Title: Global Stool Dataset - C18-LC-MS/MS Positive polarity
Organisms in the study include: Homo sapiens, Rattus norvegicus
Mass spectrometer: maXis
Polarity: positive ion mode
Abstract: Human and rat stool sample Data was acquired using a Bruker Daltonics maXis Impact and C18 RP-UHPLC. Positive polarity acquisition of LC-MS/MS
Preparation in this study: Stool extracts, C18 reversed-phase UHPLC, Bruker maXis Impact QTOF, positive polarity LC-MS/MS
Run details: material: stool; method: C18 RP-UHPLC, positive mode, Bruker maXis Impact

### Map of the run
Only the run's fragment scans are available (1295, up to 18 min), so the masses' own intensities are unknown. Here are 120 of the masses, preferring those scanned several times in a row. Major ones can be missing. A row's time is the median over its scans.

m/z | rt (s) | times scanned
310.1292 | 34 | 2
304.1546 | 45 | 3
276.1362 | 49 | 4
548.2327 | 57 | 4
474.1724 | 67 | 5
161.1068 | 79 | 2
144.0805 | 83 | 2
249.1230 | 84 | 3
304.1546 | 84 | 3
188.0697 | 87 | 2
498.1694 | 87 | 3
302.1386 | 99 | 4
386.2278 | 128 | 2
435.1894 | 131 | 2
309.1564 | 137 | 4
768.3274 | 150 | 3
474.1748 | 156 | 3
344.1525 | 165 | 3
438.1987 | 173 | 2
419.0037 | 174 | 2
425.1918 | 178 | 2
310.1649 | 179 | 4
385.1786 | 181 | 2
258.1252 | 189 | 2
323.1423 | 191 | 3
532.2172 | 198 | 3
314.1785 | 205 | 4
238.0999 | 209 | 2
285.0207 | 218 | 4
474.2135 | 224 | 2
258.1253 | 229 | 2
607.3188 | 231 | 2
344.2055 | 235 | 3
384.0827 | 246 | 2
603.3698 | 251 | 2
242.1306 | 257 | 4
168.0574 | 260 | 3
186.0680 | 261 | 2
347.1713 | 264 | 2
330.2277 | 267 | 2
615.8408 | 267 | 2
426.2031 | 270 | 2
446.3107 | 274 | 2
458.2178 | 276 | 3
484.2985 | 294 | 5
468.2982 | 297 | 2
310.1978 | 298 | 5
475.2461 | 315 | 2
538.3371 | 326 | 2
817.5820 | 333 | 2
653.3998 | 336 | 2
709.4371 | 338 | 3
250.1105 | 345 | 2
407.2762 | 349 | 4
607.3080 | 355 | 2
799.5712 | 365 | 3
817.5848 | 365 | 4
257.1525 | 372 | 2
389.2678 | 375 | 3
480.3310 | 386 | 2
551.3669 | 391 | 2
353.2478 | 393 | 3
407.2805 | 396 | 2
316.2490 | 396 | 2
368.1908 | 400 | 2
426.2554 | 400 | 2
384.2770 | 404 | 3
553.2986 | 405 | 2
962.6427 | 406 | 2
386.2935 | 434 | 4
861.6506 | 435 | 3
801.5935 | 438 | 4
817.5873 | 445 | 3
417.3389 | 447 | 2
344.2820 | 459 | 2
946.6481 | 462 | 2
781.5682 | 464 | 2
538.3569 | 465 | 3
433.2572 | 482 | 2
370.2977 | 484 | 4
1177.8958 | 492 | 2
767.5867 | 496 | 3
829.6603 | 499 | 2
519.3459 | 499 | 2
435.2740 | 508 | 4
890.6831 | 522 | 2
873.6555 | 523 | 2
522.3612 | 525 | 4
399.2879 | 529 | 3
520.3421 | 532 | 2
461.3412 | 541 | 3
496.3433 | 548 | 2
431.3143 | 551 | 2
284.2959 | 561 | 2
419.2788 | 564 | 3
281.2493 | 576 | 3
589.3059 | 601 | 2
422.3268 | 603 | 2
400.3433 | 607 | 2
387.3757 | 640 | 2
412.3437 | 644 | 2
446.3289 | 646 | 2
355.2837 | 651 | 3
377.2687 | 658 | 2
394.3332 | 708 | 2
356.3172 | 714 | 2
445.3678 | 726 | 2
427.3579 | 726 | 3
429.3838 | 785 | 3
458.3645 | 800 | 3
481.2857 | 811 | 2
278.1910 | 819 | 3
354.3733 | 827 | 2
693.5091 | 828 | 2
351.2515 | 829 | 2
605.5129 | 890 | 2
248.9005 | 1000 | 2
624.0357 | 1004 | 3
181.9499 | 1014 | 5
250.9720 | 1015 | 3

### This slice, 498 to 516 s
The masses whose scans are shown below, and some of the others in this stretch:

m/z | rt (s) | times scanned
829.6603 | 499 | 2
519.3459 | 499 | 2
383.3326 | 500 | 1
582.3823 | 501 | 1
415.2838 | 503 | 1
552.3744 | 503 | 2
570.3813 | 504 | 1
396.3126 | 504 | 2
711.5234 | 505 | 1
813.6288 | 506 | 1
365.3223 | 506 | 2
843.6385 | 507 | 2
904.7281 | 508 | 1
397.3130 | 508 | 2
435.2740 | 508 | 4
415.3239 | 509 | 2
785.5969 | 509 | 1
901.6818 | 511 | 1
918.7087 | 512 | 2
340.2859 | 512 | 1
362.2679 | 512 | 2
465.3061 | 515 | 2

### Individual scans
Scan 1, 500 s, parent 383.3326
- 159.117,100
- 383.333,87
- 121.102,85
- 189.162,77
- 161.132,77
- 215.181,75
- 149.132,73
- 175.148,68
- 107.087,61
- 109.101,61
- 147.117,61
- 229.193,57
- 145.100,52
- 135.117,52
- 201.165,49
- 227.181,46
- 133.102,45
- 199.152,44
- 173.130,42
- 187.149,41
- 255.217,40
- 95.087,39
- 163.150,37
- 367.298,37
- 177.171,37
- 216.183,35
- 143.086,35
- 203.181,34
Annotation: Ion formula probably C27H43O+. Likely class: Steroids and steroid derivatives.
Peak assignments: 95.087: C7H11+; 107.087: C8H11+; 109.101: C8H13+; 121.102: C9H13+; 133.102: C10H13+; 135.117: C10H15+; 143.086: C11H11+; 145.100: C11H13+; 147.117: C11H15+; 149.132: C11H17+; 159.117: C12H15+; 161.132: C12H17+; 175.148: C13H19+; 187.149: C14H19+; 189.162: C14H21+; 201.165: C15H21+; 203.181: C15H23+; 215.181: C16H23+; 227.181: C17H23+; 229.193: C17H25+; 367.298: C26H39O+ (CH4 lost); 383.333: precursor

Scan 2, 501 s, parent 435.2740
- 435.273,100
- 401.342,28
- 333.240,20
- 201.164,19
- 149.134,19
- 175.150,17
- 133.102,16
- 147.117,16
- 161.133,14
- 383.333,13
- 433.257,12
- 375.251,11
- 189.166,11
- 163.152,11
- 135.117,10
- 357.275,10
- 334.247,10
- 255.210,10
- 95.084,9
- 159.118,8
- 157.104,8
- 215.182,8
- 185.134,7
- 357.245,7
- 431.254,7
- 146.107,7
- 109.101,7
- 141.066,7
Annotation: Ion formula probably C25H39O6+.
Peak assignments: 95.084: C7H11+; 109.101: C8H13+; 133.102: C10H13+; 135.117: C10H15+; 147.117: C11H15+; 149.134: C11H17+; 159.118: C12H15+; 161.133: C12H17+; 175.150: C13H19+; 185.134: C14H17+; 201.164: C15H21+; 215.182: C16H23+; 255.210: C19H27+; 333.240: C21H33O3+; 357.245: C23H33O3+ (C2H6O3 lost); 357.275: C24H37O2+ (CH2O4 lost); 375.251: C23H35O4+ (C2H4O2 lost); 435.273: precursor

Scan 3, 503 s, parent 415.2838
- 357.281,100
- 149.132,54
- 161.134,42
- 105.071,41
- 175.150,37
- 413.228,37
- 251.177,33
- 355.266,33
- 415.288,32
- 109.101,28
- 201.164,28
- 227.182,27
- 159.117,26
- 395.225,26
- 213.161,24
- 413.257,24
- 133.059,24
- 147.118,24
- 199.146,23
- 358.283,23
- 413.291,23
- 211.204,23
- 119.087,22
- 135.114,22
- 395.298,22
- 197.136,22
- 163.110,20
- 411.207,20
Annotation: Ion formula probably C24H40NaO4+. Likely class: Steroids and steroid derivatives.
Candidates for C24H40O4 [M+Na]+, with the chance of each: Deoxycholic acid, CC(CCC(=O)O)C1CCC2C3CCC4CC(O)CCC4(C)C3CC(O)C12C (0.07); 3beta,4beta-Dihydroxy-5beta-cholan-24-oic acid, CC(CCC(=O)O)C1CCC2C3CCC4C(O)C(O)CCC4(C)C3CCC12C (0.03); none of these (0.90)
Peak assignments: 105.071: C8H9+; 109.101: C8H13+; 119.087: C9H11+; 147.118: C11H15+; 149.132: C11H17+; 159.117: C12H15+; 161.134: C12H17+; 211.204: C14H27O+; 227.182: C17H23+; 355.266: C24H35O2+; 357.281: C24H37O2+

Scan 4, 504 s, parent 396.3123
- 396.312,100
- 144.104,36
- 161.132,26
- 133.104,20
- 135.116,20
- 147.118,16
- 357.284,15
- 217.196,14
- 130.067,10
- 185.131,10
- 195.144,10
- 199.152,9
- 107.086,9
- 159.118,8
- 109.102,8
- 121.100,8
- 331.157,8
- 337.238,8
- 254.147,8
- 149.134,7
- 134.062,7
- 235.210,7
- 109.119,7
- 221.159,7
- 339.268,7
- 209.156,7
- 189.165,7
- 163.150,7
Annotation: Ion formula probably C23H42NO4+.
Peak assignments: 107.086: C8H11+; 109.102: C8H13+; 121.100: C9H13+; 130.067: C9H8N+; 134.062: C8H8NO+; 135.116: C10H15+; 147.118: C11H15+; 149.134: C11H17+; 159.118: C12H15+; 161.132: C12H17+; 163.150: C12H19+; 185.131: C14H17+; 189.165: C14H21+; 209.156: C13H21O2+; 217.196: C16H25+; 337.238: C20H33O4+ (C3H9N lost); 396.312: precursor

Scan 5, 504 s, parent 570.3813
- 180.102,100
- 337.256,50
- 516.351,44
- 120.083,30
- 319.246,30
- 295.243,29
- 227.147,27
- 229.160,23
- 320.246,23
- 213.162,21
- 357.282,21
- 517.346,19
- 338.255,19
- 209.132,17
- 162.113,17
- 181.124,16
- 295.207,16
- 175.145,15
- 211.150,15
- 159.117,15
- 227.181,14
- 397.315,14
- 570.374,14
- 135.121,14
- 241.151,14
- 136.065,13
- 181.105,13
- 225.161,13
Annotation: [M+H]+ of C34H51NO6; a weak lead is COC(=O)C(Cc1ccccc1)NC(=O)CCC(C)C1CCC2C3C(O)CC4CC(O)CCC4(C)C3CC(O)C12C or something close to it. Likely class: Steroids and steroid derivatives.
Candidates for C34H51NO6 [M+H]+, with the chance of each: COC(=O)C(Cc1ccccc1)NC(=O)CCC(C)C1CCC2C3C(O)CC4CC(O)CCC4(C)C3CC(O)C12C (0.40); COC(=O)C(Cc1ccccc1)NC(=O)CCC(C)C1CCC2C3CC(O)C4(O)CC(O)CCC4(C)C3CCC12C (0.03); none of these (0.57)
Peak assignments: 159.117: C12H15+; 162.113: C7H16NO3+; 180.102: C10H14NO2+; 181.124: C11H17O2+; 209.132: C16H17+; 211.150: C16H19+; 213.162: C16H21+; 227.181: C17H23+; 229.160: C16H21O+; 295.207: C21H27O+; 295.243: C22H31+; 319.246: C17H35O5+; 320.246: C16H34NO5+; 338.255: C16H36NO6+; 357.282: C24H37O2+; 516.351: C34H46NO3+ (3 H2O lost); 517.346: C31H49O6+ (C3H3N lost); 570.374: precursor

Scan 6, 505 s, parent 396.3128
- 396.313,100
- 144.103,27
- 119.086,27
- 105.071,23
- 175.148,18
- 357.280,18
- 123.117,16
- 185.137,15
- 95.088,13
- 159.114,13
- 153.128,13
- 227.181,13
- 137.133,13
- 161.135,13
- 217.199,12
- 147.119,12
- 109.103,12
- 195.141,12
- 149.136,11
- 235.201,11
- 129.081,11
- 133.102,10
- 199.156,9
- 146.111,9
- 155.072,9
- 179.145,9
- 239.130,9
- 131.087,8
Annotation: Ion formula probably C23H42NO4+.
Peak assignments: 105.071: C8H9+; 119.086: C9H11+; 123.117: C9H15+; 131.087: C10H11+; 133.102: C10H13+; 137.133: C10H17+; 144.103: C7H14NO2+; 153.128: C10H17O+; 175.148: C13H19+; 179.145: C12H19O+; 239.130: C13H19O4+; 396.313: precursor

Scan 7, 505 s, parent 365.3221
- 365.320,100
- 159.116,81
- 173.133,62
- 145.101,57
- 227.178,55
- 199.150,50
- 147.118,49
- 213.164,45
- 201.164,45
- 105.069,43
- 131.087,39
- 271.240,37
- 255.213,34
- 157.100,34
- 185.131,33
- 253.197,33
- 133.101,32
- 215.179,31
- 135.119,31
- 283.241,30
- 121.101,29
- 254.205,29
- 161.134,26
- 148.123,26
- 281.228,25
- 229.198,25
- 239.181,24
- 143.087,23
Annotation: Ion formula probably C27H41+.
Candidates for C27H44O2 [M+H-2H2O]+, with the chance of each: CC(C)=CCCC(C)C1CCC2C3CC=C4CC(O)CCC4(C)C3CC(O)C12C (0.11); CC(C)=CCCC(C)C1CCC2=C3C(O)CC4CC(O)CCC4(C)C3CCC21C (in silico) (0.03); none of these (0.86)
Peak assignments: 105.069: C8H9+; 121.101: C9H13+; 131.087: C10H11+; 133.101: C10H13+; 143.087: C11H11+; 145.101: C11H13+; 147.118: C11H15+; 157.100: C12H13+; 159.116: C12H15+; 161.134: C12H17+; 173.133: C13H17+; 185.131: C14H17+; 201.164: C15H21+; 213.164: C16H21+; 215.179: C16H23+; 227.178: C17H23+; 239.181: C18H23+; 253.197: C19H25+; 255.213: C19H27+; 271.240: C20H31+ (C7H10 lost); 281.228: C21H29+ (C6H12 lost); 283.241: C21H31+ (C6H10 lost); 365.320: precursor

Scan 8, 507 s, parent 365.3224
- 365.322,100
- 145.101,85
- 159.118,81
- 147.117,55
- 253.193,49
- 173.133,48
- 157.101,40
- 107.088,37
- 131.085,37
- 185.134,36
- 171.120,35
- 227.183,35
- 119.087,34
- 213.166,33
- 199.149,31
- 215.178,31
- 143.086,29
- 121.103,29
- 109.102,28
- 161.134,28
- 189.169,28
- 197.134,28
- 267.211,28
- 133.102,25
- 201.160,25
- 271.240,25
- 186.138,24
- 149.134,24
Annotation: Ion formula probably C27H41+. Likely class: Steroids and steroid derivatives.
Candidates for C27H44O2 [M+H-2H2O]+, with the chance of each: CC(C)=CCCC(C)C1CCC2C3CC=C4CC(O)CCC4(C)C3CC(O)C12C (0.11); CC(C)=CCCC(C)C1CCC2=C3C(O)CC4CC(O)CCC4(C)C3CCC21C (in silico) (0.03); none of these (0.86)
Peak assignments: 109.102: C8H13+; 119.087: C9H11+; 131.085: C10H11+; 133.102: C10H13+; 143.086: C11H11+; 145.101: C11H13+; 147.117: C11H15+; 149.134: C11H17+; 157.101: C12H13+; 159.118: C12H15+; 161.134: C12H17+; 173.133: C13H17+; 185.134: C14H17+; 197.134: C15H17+; 199.149: C15H19+; 213.166: C16H21+; 215.178: C16H23+; 253.193: C19H25+; 267.211: C20H27+ (C7H14 lost); 271.240: C20H31+ (C7H10 lost); 365.322: precursor

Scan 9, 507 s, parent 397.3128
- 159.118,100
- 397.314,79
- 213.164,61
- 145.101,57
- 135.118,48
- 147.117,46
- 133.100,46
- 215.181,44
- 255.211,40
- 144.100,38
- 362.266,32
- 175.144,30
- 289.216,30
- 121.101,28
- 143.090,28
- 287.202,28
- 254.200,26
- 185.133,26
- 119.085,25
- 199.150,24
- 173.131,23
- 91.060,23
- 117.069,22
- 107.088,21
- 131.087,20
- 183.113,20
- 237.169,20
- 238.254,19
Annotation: Likely formula C27H44O4 ([M+H-2H2O]+, ion C27H41O2+). Likely class: Steroids and steroid derivatives.
Peak assignments: 117.069: C9H9+; 119.085: C9H11+; 121.101: C9H13+; 131.087: C10H11+; 133.100: C10H13+; 135.118: C10H15+; 145.101: C11H13+; 147.117: C11H15+; 159.118: C12H15+; 173.131: C13H17+; 185.133: C14H17+; 199.150: C15H19+; 213.164: C16H21+; 215.181: C16H23+; 255.211: C19H27+; 287.202: C19H27O2+; 289.216: C19H29O2+; 397.314: precursor

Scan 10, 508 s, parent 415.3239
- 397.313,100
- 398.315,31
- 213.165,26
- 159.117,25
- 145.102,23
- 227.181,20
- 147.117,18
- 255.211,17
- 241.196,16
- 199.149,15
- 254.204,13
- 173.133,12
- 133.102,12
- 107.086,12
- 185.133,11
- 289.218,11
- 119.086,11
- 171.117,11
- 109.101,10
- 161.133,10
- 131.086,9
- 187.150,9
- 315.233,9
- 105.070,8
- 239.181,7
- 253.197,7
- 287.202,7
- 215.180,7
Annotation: Elutes with scan 9, and together they fit one molecule, C27H44O4, as [M+H-2H2O]+ there and [M+H-H2O]+ here. Without that clue: [M+H-2H2O]+ of C27H46O5; probably trihydroxycholestanoic acid, CC(CCCC(C)C1CCC2C3C(O)CC4CC(O)CCC4(C)C3CC(O)C12C)C(=O)O or a near isomer. Likely class: Steroids and steroid derivatives.
Candidates for C27H46O5 [M+H-2H2O]+, with the chance of each: trihydroxycholestanoic acid, CC(CCCC(C)C1CCC2C3C(O)CC4CC(O)CCC4(C)C3CC(O)C12C)C(=O)O (0.21); CC(CCCC(C)C1CC(O)C2C3C(O)CC4CC(O)CCC4(C)C3CCC12C)C(=O)O (0.06); CCC1C(O)C2C(CC(O)C3(C)C(C(C)CC(C)C(=O)O)CCC23)C2(C)CCC(O)CC12 (0.04); none of these (0.69)
Peak assignments: 105.070: C8H9+; 107.086: C8H11+; 109.101: C8H13+; 119.086: C9H11+; 131.086: C10H11+; 133.102: C10H13+; 145.102: C11H13+; 147.117: C11H15+; 159.117: C12H15+; 161.133: C12H17+; 171.117: C13H15+; 173.133: C13H17+; 185.133: C14H17+; 187.150: C14H19+; 199.149: C15H19+; 213.165: C16H21+; 215.180: C16H23+; 227.181: C17H23+; 239.181: C18H23+; 241.196: C18H25+; 253.197: C19H25+; 255.211: C19H27+; 287.202: C19H27O2+; 289.218: C19H29O2+; 315.233: C21H31O2+; 397.313: C27H41O2+ (H2O lost)

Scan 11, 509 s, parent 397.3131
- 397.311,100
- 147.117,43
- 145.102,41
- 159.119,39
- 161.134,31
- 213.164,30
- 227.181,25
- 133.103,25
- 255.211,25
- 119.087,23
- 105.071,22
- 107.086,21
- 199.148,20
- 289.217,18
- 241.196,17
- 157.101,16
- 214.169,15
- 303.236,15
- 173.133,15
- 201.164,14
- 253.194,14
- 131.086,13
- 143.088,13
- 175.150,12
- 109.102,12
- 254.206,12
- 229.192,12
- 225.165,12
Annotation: Likely formula C27H44O4 ([M+H-2H2O]+, ion C27H41O2+). Likely class: Steroids and steroid derivatives.
Peak assignments: 105.071: C8H9+; 107.086: C8H11+; 109.102: C8H13+; 119.087: C9H11+; 131.086: C10H11+; 145.102: C11H13+; 147.117: C11H15+; 157.101: C12H13+; 159.119: C12H15+; 161.134: C12H17+; 173.133: C13H17+; 175.150: C13H19+; 199.148: C15H19+; 201.164: C15H21+; 213.164: C16H21+; 225.165: C17H21+; 227.181: C17H23+; 241.196: C18H25+; 253.194: C19H25+; 255.211: C19H27+; 289.217: C19H29O2+; 397.311: precursor

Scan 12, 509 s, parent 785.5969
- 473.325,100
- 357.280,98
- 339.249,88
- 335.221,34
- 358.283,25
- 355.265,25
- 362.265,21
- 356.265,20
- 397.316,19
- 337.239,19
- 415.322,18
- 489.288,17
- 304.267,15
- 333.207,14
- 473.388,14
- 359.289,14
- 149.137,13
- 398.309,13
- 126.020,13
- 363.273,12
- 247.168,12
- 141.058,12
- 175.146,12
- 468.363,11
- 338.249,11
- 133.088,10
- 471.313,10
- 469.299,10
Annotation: Ion formula C48H81O8+; adduct and structure open. This scan alone may not settle the call.
Peak assignments: 175.146: C13H19+; 247.168: C16H23O2+; 333.207: C20H29O4+; 335.221: C20H31O4+; 337.239: C20H33O4+; 339.249: C20H35O4+; 355.265: C24H35O2+; 357.280: C24H37O2+; 363.273: C19H39O6+; 415.322: C27H43O3+; 469.299: C29H41O5+; 471.313: C29H43O5+; 473.325: C29H45O5+; 473.388: C27H53O6+; 489.288: C28H41O7+

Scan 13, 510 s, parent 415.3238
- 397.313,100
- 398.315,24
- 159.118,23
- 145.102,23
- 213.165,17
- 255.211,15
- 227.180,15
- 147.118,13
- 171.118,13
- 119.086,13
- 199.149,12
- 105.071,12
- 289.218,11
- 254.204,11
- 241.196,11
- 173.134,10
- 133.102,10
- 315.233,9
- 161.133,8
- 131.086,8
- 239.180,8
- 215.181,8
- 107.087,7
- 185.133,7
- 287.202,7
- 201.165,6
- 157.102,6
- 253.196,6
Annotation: Elutes with scan 9, and the two masses fit one molecule, C27H44O4, as [M+H-2H2O]+ there and [M+H-H2O]+ here. Without that clue: [M+H-2H2O]+ of C27H46O5; probably trihydroxycholestanoic acid, CC(CCCC(C)C1CCC2C3C(O)CC4CC(O)CCC4(C)C3CC(O)C12C)C(=O)O or a near isomer. Likely class: Steroids and steroid derivatives.
Candidates for C27H46O5 [M+H-2H2O]+, with the chance of each: trihydroxycholestanoic acid, CC(CCCC(C)C1CCC2C3C(O)CC4CC(O)CCC4(C)C3CC(O)C12C)C(=O)O (0.21); CC(CCCC(C)C1CC(O)C2C3C(O)CC4CC(O)CCC4(C)C3CCC12C)C(=O)O (0.06); CCC1C(O)C2C(CC(O)C3(C)C(C(C)CC(C)C(=O)O)CCC23)C2(C)CCC(O)CC12 (0.04); none of these (0.69)
Peak assignments: 105.071: C8H9+; 107.087: C8H11+; 119.086: C9H11+; 131.086: C10H11+; 133.102: C10H13+; 145.102: C11H13+; 147.118: C11H15+; 157.102: C12H13+; 159.118: C12H15+; 161.133: C12H17+; 171.118: C13H15+; 173.134: C13H17+; 185.133: C14H17+; 199.149: C15H19+; 201.165: C15H21+; 213.165: C16H21+; 215.181: C16H23+; 227.180: C17H23+; 239.180: C18H23+; 241.196: C18H25+; 253.196: C19H25+; 255.211: C19H27+; 287.202: C19H27O2+; 289.218: C19H29O2+; 315.233: C21H31O2+; 397.313: C27H41O2+ (H2O lost)

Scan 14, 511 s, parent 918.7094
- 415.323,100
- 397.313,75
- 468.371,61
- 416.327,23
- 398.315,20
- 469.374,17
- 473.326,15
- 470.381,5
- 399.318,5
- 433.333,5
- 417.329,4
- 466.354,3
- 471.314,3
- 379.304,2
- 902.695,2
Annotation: Comes out with scan 10, and together they fit one molecule, C27H46O5, as [M+H-2H2O]+ there and [2M+NH4]+ here. That would make the ion C54H96NO10+.
Peak assignments: 397.313: C27H41O2+; 415.323: C27H43O3+; 433.333: C27H45O4+; 468.371: C27H50NO5+; 473.326: C29H45O5+

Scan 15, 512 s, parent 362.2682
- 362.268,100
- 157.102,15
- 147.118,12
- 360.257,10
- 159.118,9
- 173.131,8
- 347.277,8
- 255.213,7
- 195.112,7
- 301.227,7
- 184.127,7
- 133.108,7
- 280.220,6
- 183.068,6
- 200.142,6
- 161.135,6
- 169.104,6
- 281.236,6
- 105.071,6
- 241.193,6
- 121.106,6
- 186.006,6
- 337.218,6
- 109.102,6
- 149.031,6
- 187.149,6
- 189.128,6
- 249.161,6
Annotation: Ion formula probably C22H36NO3+.
Peak assignments: 105.071: C8H9+; 109.102: C8H13+; 147.118: C11H15+; 157.102: C12H13+; 159.118: C12H15+; 173.131: C13H17+; 187.149: C14H19+; 189.128: C13H17O+; 200.142: C14H18N+; 241.193: C18H25+; 249.161: C19H21+; 255.213: C19H27+; 362.268: precursor

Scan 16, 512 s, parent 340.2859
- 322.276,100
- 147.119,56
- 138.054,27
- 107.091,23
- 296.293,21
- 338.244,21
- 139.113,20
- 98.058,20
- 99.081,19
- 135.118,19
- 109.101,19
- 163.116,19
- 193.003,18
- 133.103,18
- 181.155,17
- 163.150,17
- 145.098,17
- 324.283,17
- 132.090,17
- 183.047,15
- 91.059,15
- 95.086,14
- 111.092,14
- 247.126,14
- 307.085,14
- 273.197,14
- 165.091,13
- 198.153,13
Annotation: Ion formula probably C20H38NO3+. Some main peaks are unassigned, so the spectrum may be mixed.

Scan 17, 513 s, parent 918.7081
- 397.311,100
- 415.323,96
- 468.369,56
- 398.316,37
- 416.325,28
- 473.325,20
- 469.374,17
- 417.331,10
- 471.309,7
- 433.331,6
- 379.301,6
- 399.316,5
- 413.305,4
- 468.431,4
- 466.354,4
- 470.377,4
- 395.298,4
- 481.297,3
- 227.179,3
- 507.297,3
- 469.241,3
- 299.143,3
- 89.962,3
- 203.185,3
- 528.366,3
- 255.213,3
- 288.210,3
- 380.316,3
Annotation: Comes out with scan 10, and the two masses fit one molecule, C27H46O5, as [M+H-2H2O]+ there and [2M+NH4]+ here. That would make the ion C54H96NO10+.
Peak assignments: 379.301: C27H39O+; 397.311: C27H41O2+; 413.305: C27H41O3+; 415.323: C27H43O3+; 433.331: C27H45O4+; 466.354: C27H48NO5+; 468.369: C27H50NO5+

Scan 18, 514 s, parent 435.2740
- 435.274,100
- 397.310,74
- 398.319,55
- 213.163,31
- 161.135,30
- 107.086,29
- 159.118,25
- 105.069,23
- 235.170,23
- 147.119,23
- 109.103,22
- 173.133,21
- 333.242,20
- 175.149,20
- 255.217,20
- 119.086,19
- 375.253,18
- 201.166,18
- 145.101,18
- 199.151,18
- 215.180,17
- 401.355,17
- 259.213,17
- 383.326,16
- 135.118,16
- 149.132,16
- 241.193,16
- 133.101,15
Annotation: Ion formula probably C25H39O6+.
Peak assignments: 105.069: C8H9+; 107.086: C8H11+; 119.086: C9H11+; 133.101: C10H13+; 135.118: C10H15+; 145.101: C11H13+; 147.119: C11H15+; 149.132: C11H17+; 159.118: C12H15+; 173.133: C13H17+; 175.149: C13H19+; 201.166: C15H21+; 213.163: C16H21+; 215.180: C16H23+; 235.170: C15H23O2+; 241.193: C18H25+; 333.242: C21H33O3+; 375.253: C23H35O4+ (C2H4O2 lost); 435.274: precursor

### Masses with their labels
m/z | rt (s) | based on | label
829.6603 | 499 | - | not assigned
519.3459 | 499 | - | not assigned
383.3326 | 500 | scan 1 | tentatively C27H43O+
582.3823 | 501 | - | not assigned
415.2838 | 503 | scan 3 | tentatively C24H40NaO4+
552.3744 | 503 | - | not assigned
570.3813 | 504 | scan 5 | tentatively COC(=O)C(Cc1ccccc1)NC(=O)CCC(C)C1CCC2C3C(O)CC4CC(O)CCC4(C)C3CC(O)C12C or an isomer, C34H51NO6 [M+H]+
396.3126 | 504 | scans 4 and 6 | tentatively C23H42NO4+
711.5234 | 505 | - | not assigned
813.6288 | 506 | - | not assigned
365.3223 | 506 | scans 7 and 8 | tentatively C27H41+
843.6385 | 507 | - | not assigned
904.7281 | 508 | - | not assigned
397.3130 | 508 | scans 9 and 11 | probably C27H44O4 [M+H-2H2O]+
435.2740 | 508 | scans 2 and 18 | tentatively C25H39O6+
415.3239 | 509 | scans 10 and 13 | likely trihydroxycholestanoic acid or an isomer, C27H46O5 [M+H-2H2O]+
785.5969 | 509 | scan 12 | probably C48H81O8+
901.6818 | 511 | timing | probably [2M+H]+ of the molecule that gives 415.3239 (likely trihydroxycholestanoic acid or an isomer)
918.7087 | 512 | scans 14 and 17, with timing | probably [2M+NH4]+ of the molecule that gives 415.3239 (likely trihydroxycholestanoic acid or an isomer)
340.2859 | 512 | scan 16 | tentatively C20H38NO3+ (the spectrum may be mixed)
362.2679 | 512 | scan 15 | tentatively C22H36NO3+
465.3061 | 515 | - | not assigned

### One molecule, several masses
- At 509 s, 3 masses probably come from one molecule, likely trihydroxycholestanoic acid or an isomer (C27H46O5): 415.3239 [M+H-2H2O]+, 901.6818 [2M+H]+ and 918.7087 [2M+NH4]+.